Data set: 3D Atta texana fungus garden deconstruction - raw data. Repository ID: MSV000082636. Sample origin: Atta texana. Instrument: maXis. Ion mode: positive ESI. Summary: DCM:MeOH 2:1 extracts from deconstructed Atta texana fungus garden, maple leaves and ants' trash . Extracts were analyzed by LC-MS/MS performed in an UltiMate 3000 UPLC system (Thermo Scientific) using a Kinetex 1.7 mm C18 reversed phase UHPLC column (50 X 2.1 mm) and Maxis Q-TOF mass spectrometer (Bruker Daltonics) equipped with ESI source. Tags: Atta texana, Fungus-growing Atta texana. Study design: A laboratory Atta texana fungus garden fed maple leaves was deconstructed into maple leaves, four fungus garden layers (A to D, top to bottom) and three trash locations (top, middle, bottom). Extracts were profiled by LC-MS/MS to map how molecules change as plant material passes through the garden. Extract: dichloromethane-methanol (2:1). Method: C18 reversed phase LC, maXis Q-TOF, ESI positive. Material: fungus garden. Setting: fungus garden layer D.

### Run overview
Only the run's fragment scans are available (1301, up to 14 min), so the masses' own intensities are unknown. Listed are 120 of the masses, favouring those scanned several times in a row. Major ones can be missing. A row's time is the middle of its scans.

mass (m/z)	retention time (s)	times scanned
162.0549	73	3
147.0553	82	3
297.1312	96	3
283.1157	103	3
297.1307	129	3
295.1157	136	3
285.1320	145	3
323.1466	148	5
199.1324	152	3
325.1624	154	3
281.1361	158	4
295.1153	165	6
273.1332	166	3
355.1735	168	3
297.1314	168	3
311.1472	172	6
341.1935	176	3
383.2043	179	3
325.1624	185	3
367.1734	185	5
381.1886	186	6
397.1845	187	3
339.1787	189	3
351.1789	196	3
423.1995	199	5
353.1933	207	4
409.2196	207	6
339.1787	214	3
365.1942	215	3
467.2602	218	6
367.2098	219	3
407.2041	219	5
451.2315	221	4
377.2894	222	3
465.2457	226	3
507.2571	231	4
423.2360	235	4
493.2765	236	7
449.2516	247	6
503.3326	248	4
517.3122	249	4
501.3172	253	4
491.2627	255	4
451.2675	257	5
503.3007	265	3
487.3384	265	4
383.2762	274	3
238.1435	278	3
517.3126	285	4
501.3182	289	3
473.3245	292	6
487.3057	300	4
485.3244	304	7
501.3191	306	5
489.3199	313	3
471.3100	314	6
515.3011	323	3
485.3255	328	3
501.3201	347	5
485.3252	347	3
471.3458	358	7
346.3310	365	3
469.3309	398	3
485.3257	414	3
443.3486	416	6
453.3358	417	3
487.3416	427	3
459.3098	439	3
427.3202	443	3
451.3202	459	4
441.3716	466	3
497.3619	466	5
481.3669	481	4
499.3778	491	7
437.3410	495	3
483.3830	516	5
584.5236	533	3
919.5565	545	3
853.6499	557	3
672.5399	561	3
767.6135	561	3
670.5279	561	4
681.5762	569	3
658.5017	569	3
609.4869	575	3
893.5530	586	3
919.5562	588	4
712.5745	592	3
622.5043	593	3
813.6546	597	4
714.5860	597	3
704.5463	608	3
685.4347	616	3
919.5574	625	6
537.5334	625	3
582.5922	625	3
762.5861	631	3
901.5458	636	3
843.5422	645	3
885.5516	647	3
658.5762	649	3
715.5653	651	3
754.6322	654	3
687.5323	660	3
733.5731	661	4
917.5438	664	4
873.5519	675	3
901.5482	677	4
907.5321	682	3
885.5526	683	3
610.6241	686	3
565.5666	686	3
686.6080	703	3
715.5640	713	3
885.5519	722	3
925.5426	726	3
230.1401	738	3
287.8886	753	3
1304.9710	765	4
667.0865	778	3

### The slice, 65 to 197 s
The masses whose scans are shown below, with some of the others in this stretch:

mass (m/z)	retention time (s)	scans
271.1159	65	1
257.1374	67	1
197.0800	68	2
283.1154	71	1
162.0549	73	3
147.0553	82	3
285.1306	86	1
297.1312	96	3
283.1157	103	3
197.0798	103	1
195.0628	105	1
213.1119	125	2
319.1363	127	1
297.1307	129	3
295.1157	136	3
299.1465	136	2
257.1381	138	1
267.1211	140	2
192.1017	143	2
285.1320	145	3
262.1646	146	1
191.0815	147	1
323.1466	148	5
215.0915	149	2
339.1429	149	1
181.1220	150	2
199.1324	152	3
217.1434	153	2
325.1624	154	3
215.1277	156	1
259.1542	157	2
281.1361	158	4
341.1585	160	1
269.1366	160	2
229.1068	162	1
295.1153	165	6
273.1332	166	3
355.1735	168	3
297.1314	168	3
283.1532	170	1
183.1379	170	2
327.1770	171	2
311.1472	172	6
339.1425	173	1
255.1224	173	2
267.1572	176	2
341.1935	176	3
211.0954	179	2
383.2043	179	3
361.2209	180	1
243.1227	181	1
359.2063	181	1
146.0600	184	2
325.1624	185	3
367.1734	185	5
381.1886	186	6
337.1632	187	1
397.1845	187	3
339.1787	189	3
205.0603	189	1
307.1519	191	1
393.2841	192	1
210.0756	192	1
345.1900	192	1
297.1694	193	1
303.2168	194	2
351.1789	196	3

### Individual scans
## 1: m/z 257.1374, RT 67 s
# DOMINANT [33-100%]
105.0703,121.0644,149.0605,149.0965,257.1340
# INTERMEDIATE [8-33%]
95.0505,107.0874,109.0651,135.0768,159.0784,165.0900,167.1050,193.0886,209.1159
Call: Small ions: 149.0965 C10H13O+, 109.0651 C7H9O+, 105.0703 C8H9+. No formula scored well. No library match.

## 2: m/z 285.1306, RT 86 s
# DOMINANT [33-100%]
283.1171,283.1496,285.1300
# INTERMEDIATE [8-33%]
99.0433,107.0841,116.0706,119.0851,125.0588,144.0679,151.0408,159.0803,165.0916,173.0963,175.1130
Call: Small ions: 119.0851 C9H11+, 116.0706 C5H10NO2+. No formula scored well. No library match.

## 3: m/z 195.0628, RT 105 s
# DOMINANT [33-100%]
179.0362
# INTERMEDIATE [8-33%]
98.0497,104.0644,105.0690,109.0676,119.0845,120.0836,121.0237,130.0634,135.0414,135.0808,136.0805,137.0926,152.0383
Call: Best ion formula, uncertain: C8H12NaO4+. Much of the strong signal is not assigned to this ion.

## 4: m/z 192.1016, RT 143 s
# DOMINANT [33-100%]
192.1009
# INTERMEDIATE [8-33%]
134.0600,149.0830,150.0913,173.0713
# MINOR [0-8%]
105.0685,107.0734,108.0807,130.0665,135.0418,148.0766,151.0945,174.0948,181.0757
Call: Ion formula C11H14NO2+; adduct and structure open.
Fragment ions:
107.0734 C7H9N+•
108.0807 C7H10N+ (C4H4O2 lost)
134.0600 C8H8NO+ (C3H6O lost)
149.0830 C9H11NO+•
150.0913 C9H12NO+ (C2H2O lost)
192.1009 C11H14NO2+ precursor

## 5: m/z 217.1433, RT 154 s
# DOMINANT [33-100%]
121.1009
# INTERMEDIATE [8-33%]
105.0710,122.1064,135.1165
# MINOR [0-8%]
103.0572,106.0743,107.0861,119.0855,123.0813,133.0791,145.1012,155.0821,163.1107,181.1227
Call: Ion formula C11H21O4+; adduct and structure open. Another ion of the same compound would help confirm this.
Fragment ions:
107.0861 C8H11+

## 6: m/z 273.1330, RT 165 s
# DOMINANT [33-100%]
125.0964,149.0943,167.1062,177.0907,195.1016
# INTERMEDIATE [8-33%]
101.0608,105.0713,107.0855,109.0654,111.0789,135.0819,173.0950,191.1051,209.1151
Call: C13H21O6+; most likely C13H20O6 as [M+H]+. No structure assigned.
Fragment ions:
107.0855 C8H11+
109.0654 C7H9O+
125.0964 C8H13O+
167.1062 C10H15O2+
173.0950 C12H13O+
177.0907 C11H13O2+
195.1016 C11H15O3+ (C2H6O3 lost)

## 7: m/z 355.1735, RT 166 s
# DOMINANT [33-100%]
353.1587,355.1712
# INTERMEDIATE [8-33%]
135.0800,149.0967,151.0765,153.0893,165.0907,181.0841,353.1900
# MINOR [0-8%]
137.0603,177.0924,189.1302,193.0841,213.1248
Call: Small ions: 149.0967 C10H13O+, 137.0603 C8H9O2+. No formula scored well. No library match.

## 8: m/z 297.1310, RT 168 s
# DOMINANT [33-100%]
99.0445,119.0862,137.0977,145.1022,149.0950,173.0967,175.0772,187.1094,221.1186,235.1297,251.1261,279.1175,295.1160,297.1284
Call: Mass differences fit CH2O2 to 251.1261. Small ions: 119.0862 C9H11+, 99.0445 C5H7O2+. No formula scored well. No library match.

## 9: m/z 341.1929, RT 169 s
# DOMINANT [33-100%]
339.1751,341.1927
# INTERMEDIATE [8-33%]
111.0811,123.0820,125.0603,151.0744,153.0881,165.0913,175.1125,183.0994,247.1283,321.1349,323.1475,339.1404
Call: Small ions: 125.0603 C7H9O2+, 111.0811 C7H11O+. No formula scored well. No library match.

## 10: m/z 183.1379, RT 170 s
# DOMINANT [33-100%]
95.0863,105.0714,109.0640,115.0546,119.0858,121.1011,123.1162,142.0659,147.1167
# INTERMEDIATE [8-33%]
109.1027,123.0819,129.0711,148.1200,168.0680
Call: Ion formula C11H19O2+; adduct and structure open. A better scan would help confirm this.
Fragment ions:
95.0863 C7H11+ (C4H8O2 lost)
109.0640 C7H9O+ (C4H10O lost)
119.0858 C9H11+
123.1162 C9H15+ (C2H4O2 lost)
147.1167 C11H15+ (2 H2O lost)
Possible structures for C11H18O2 [M+H]+ (probability):
6-(3-hexenyl)tetrahydro-2H-pyran-2-one, CCC=CCCC1CCCC(=O)O1, p=0.22
4,7-dimethyl-3,4,4a,5,6,7,8,8a-octahydrochromen-2-one, CC1CCC2C(C)CC(=O)OC2C1, p=0.11
CC1(C)CCCC2(C)OC(=O)CC12, p=0.06
other, p=0.61

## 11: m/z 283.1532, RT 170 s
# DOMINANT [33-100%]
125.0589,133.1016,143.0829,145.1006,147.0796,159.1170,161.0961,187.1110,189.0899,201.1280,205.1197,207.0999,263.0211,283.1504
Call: Small ions: 159.1170 C12H15+. No formula scored well. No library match.

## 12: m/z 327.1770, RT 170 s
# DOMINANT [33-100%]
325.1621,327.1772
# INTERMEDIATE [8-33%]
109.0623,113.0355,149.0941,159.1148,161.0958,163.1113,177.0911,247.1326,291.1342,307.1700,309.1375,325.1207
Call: Mass differences fit HF to 307.1700. No formula scored well. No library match.

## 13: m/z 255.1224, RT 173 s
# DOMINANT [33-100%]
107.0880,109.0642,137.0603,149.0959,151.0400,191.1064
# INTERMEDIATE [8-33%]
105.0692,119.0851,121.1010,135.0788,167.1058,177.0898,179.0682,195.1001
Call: Ion formula C13H19O5+; adduct and structure open. A better scan would help confirm this.

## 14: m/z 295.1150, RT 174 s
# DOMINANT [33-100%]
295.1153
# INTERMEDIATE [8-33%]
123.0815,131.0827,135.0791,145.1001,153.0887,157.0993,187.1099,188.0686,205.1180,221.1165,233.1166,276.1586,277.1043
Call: Comes out with scan 6, and together they fit one molecule, C13H20O6, as [M+H]+ there and [M+Na]+ here. That would make the ion C13H20NaO6+.
Fragment ions:
153.0887 C7H14NaO2+
187.1099 C11H16NaO+
221.1165 C13H17O3+
277.1043 C13H18NaO5+ (H2O lost)
295.1153 C13H20NaO6+ precursor

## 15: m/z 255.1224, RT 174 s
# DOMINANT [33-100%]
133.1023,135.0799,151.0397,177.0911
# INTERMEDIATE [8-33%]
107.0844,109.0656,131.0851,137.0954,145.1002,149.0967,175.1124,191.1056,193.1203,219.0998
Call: Ion formula C13H19O5+; adduct and structure open.
Fragment ions:
109.0656 C7H9O+
131.0851 C10H11+
135.0799 C9H11O+
137.0954 C9H13O+
149.0967 C10H13O+
151.0397 C8H7O3+
175.1124 C12H15O+ (CH4O4 lost)
177.0911 C11H13O2+ (C2H6O3 lost)
191.1056 C12H15O2+ (CH2O2 + H2O lost)

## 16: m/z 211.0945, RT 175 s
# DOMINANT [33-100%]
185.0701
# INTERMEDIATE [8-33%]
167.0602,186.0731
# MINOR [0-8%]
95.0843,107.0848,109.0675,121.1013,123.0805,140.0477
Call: Best ion formula, uncertain: C9H16NaO4+. A better scan would help confirm this. Much of the strong signal is not assigned to this ion.

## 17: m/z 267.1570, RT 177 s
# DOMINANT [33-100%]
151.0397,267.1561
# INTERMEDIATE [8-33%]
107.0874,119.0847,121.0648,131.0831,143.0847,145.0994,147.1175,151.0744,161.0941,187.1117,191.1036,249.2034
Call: Small ions: 119.0847 C9H11+. No formula scored well. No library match.

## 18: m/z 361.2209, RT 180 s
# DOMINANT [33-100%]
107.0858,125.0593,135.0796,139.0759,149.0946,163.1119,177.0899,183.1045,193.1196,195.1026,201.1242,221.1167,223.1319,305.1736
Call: Small ions: 163.1119 C11H15O+, 139.0759 C8H11O2+, 107.0858 C8H11+. No formula scored well. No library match.

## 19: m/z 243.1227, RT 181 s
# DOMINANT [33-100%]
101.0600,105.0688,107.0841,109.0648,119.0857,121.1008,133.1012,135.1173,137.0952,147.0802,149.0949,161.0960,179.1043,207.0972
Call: Best ion formula, uncertain: C12H19O5+.

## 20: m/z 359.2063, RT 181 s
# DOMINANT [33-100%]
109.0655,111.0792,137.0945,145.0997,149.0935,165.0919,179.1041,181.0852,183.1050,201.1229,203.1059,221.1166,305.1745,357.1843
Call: Best ion formula, uncertain: C18H31O7+. A better scan would help confirm this. Much of the strong signal is not assigned to this ion.

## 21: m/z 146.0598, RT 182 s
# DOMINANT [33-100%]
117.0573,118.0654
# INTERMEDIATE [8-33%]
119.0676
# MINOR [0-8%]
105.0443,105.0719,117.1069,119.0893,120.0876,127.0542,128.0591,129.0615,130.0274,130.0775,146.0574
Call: Ion formula C9H8NO+; adduct and structure open. A better scan would help confirm this.
Fragment ions:
117.0573 C8H7N+•
118.0654 C8H8N+ (CO lost)

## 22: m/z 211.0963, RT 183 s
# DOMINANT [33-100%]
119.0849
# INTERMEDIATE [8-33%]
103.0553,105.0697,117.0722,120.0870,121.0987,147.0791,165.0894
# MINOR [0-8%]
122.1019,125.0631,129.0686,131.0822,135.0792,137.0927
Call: Ion formula C11H15O4+; adduct and structure open.
Fragment ions:
105.0697 C8H9+
119.0849 C9H11+ (C2H4O4 lost)

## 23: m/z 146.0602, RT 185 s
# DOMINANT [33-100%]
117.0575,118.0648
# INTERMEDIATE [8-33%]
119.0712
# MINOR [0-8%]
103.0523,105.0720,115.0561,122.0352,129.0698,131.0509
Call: Ion formula C9H8NO+; adduct and structure open.
Fragment ions:
117.0575 C8H7N+•
118.0648 C8H8N+ (CO lost)

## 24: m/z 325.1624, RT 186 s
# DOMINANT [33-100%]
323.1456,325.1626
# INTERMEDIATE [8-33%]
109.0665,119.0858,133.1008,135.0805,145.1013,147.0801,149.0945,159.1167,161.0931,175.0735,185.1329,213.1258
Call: C15H26NaO6+; most likely C15H26O6 as [M+Na]+. No structure assigned. A better scan would help confirm this.
Fragment ions:
119.0858 C9H11+
135.0805 C9H11O+
147.0801 C10H11O+
149.0945 C8H14NaO+
159.1167 C12H15+
161.0931 C9H14NaO+
175.0735 C9H12NaO2+
185.1329 C14H17+
325.1626 C15H26NaO6+ precursor

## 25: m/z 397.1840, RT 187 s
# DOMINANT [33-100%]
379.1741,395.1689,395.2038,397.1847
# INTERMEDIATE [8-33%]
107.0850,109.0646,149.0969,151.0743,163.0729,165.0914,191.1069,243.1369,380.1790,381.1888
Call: Best ion formula, uncertain: C18H30NaO8+. A better scan would help confirm this.
Fragment ions:
107.0850 C8H11+
109.0646 C7H9O+
149.0969 C10H13O+
151.0743 C9H11O2+
163.0729 C8H12NaO2+
165.0914 C10H13O2+
191.1069 C12H15O2+
243.1369 C16H19O2+
379.1741 C18H28NaO7+ (H2O lost)
397.1847 C18H30NaO8+ precursor

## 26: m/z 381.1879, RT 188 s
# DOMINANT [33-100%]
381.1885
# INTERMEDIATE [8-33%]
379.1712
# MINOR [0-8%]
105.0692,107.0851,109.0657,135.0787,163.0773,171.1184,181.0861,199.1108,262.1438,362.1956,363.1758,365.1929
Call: Best ion formula, uncertain: C18H30NaO7+.

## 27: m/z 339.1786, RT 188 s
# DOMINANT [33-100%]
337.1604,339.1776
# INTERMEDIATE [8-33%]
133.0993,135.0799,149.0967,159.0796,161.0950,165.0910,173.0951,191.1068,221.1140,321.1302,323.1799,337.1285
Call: Best ion formula, uncertain: C16H28NaO6+. A better scan would help confirm this.
Fragment ions:
135.0799 C9H11O+
149.0967 C10H13O+
159.0796 C11H11O+
161.0950 C11H13O+
165.0910 C10H13O2+
173.0951 C12H13O+
221.1140 C11H18NaO3+
339.1776 C16H28NaO6+ precursor

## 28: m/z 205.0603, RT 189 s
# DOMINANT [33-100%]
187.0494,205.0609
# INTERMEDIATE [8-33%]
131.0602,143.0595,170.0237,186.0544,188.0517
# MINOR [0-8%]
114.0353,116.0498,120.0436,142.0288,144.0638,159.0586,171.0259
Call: Tentatively 2-amino-4-oxo-1H-quinoline-3-carboxylic acid, Nc1[nH]c2ccccc2c(=O)c1C(=O)O (C10H8N2O3, [M+H]+). Likely class: Quinolines and derivatives.
Fragment ions:
120.0436 C7H6NO+ (C3H3NO2 lost)
131.0602 C8H7N2+ (C2H2O3 lost)
143.0595 C9H7N2+ (CH2O3 lost)
187.0494 C10H7N2O2+ (H2O lost)
205.0609 C10H9N2O3+ precursor
Possible structures for C10H8N2O3 [M+H]+ (probability):
2-amino-4-oxo-1H-quinoline-3-carboxylic acid, Nc1[nH]c2ccccc2c(=O)c1C(=O)O, p=0.62
other, p=0.38

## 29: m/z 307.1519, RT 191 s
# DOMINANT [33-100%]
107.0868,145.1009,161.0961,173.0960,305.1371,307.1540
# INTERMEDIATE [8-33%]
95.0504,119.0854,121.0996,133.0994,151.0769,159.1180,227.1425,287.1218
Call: Small ions: 119.0854 C9H11+. No formula scored well. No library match.

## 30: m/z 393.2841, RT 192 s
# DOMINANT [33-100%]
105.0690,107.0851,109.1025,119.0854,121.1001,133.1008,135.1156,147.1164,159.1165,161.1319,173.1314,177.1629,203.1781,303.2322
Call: Small ions: 173.1314 C13H17+, 161.1319 C12H17+, 159.1165 C12H15+, 147.1164 C11H15+, 119.0854 C9H11+, 107.0851 C8H11+, 105.0690 C8H9+. No formula scored well. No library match.

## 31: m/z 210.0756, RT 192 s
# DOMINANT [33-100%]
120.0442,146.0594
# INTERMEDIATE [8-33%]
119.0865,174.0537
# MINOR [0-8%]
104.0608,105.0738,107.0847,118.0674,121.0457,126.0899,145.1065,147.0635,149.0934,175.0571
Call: C10H12NO4+; most likely C10H11NO4 as [M+H]+. No structure assigned. A better scan would help confirm this.
Fragment ions:
107.0847 C8H11+
120.0442 C7H6NO+ (C3H6O3 lost)
146.0594 C9H8NO+ (CH2O2 + H2O lost)
Possible structures for C10H11NO4 [M+H]+ (probability):
2-[[(2S)-2-Hydroxy-1-oxopropyl]amino]benzoic acid, CC(O)C(=O)Nc1ccccc1C(=O)O, p=0.34
other, p=0.66

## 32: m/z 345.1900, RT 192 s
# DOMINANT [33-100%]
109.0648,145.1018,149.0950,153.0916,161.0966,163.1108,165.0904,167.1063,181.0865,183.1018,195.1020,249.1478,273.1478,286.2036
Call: Best ion formula, uncertain: C17H29O7+.
Fragment ions:
109.0648 C7H9O+
149.0950 C10H13O+
153.0916 C9H13O2+
161.0966 C11H13O+
163.1108 C11H15O+
165.0904 C10H13O2+
167.1063 C10H15O2+
181.0865 C10H13O3+
183.1018 C10H15O3+
195.1020 C11H15O3+
249.1478 C15H21O3+
273.1478 C17H21O3+
Possible structures for C17H28O7 [M+H]+ (probability):
CC(=O)OC1CC(C(C)(C)O)OC2CCC(C)(O)C(C(=O)O)C12C, p=0.14
other, p=0.86

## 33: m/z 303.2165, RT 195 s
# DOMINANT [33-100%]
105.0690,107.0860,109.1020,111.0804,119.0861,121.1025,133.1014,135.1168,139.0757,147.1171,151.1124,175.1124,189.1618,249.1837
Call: C16H31O5+; most likely C16H30O5 as [M+H]+. No structure assigned.
Fragment ions:
105.0690 C8H9+
107.0860 C8H11+
109.1020 C8H13+
111.0804 C7H11O+
119.0861 C9H11+
139.0757 C8H11O2+
147.1171 C11H15+
151.1124 C10H15O+
249.1837 C16H25O2+ (3 H2O lost)

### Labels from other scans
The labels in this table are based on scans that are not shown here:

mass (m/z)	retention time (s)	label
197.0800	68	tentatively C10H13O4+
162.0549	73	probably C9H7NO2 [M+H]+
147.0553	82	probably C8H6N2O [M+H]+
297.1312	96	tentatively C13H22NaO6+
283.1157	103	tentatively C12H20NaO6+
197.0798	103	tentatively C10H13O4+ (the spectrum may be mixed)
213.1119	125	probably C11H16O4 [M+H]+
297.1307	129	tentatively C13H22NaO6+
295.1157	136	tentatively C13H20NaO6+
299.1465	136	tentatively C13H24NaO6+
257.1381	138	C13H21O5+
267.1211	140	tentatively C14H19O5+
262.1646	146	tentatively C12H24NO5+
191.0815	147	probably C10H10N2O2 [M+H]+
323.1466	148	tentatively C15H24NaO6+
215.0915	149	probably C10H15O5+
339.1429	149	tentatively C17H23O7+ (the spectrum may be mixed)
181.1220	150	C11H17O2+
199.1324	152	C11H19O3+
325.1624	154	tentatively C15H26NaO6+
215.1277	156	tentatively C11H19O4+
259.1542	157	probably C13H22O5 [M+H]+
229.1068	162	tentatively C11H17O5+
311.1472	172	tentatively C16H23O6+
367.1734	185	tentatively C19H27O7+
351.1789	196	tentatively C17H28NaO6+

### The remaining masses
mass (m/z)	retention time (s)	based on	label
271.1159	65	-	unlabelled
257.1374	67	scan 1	unlabelled
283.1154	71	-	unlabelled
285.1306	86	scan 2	unlabelled
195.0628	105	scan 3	tentatively C8H12NaO4+ (the spectrum may be mixed)
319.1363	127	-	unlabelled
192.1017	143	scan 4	C11H14NO2+
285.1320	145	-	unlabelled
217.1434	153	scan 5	probably C11H21O4+
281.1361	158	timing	probably [M+Na]+ of the molecule that gives 259.1542 (C13H22O5)
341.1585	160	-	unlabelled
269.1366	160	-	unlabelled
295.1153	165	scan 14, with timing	probably [M+Na]+ of the molecule that gives 273.1332 (C13H20O6)
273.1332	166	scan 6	probably C13H20O6 [M+H]+
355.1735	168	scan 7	unlabelled
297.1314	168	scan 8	unlabelled
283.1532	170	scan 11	unlabelled
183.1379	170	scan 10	probably C11H19O2+
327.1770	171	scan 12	unlabelled
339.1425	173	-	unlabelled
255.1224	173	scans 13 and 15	probably C13H19O5+
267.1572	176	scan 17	unlabelled
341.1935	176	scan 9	unlabelled
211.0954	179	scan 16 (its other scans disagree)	tentatively C9H16NaO4+ (the spectrum may be mixed)
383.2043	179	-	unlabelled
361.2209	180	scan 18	unlabelled
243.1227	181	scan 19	tentatively C12H19O5+
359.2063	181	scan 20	tentatively C18H31O7+ (the spectrum may be mixed)
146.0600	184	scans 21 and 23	probably C9H8NO+
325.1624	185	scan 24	probably C15H26O6 [M+Na]+
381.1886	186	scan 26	tentatively C18H30NaO7+
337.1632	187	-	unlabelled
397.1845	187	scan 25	tentatively C18H30NaO8+
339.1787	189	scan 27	tentatively C16H28NaO6+
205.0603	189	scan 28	tentatively 2-amino-4-oxo-1H-quinoline-3-carboxylic acid, C10H8N2O3 [M+H]+
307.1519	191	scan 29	unlabelled
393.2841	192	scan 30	unlabelled
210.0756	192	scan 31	probably C10H11NO4 [M+H]+
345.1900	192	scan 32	tentatively C17H29O7+
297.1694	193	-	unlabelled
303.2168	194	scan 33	probably C16H30O5 [M+H]+

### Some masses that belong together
- At 157 s, 2 masses probably come from one molecule, C13H22O5: 259.1542 [M+H]+ and 281.1361 [M+Na]+.
- At 166 s, 2 masses probably come from one molecule, C13H20O6: 273.1332 [M+H]+ and 295.1153 [M+Na]+.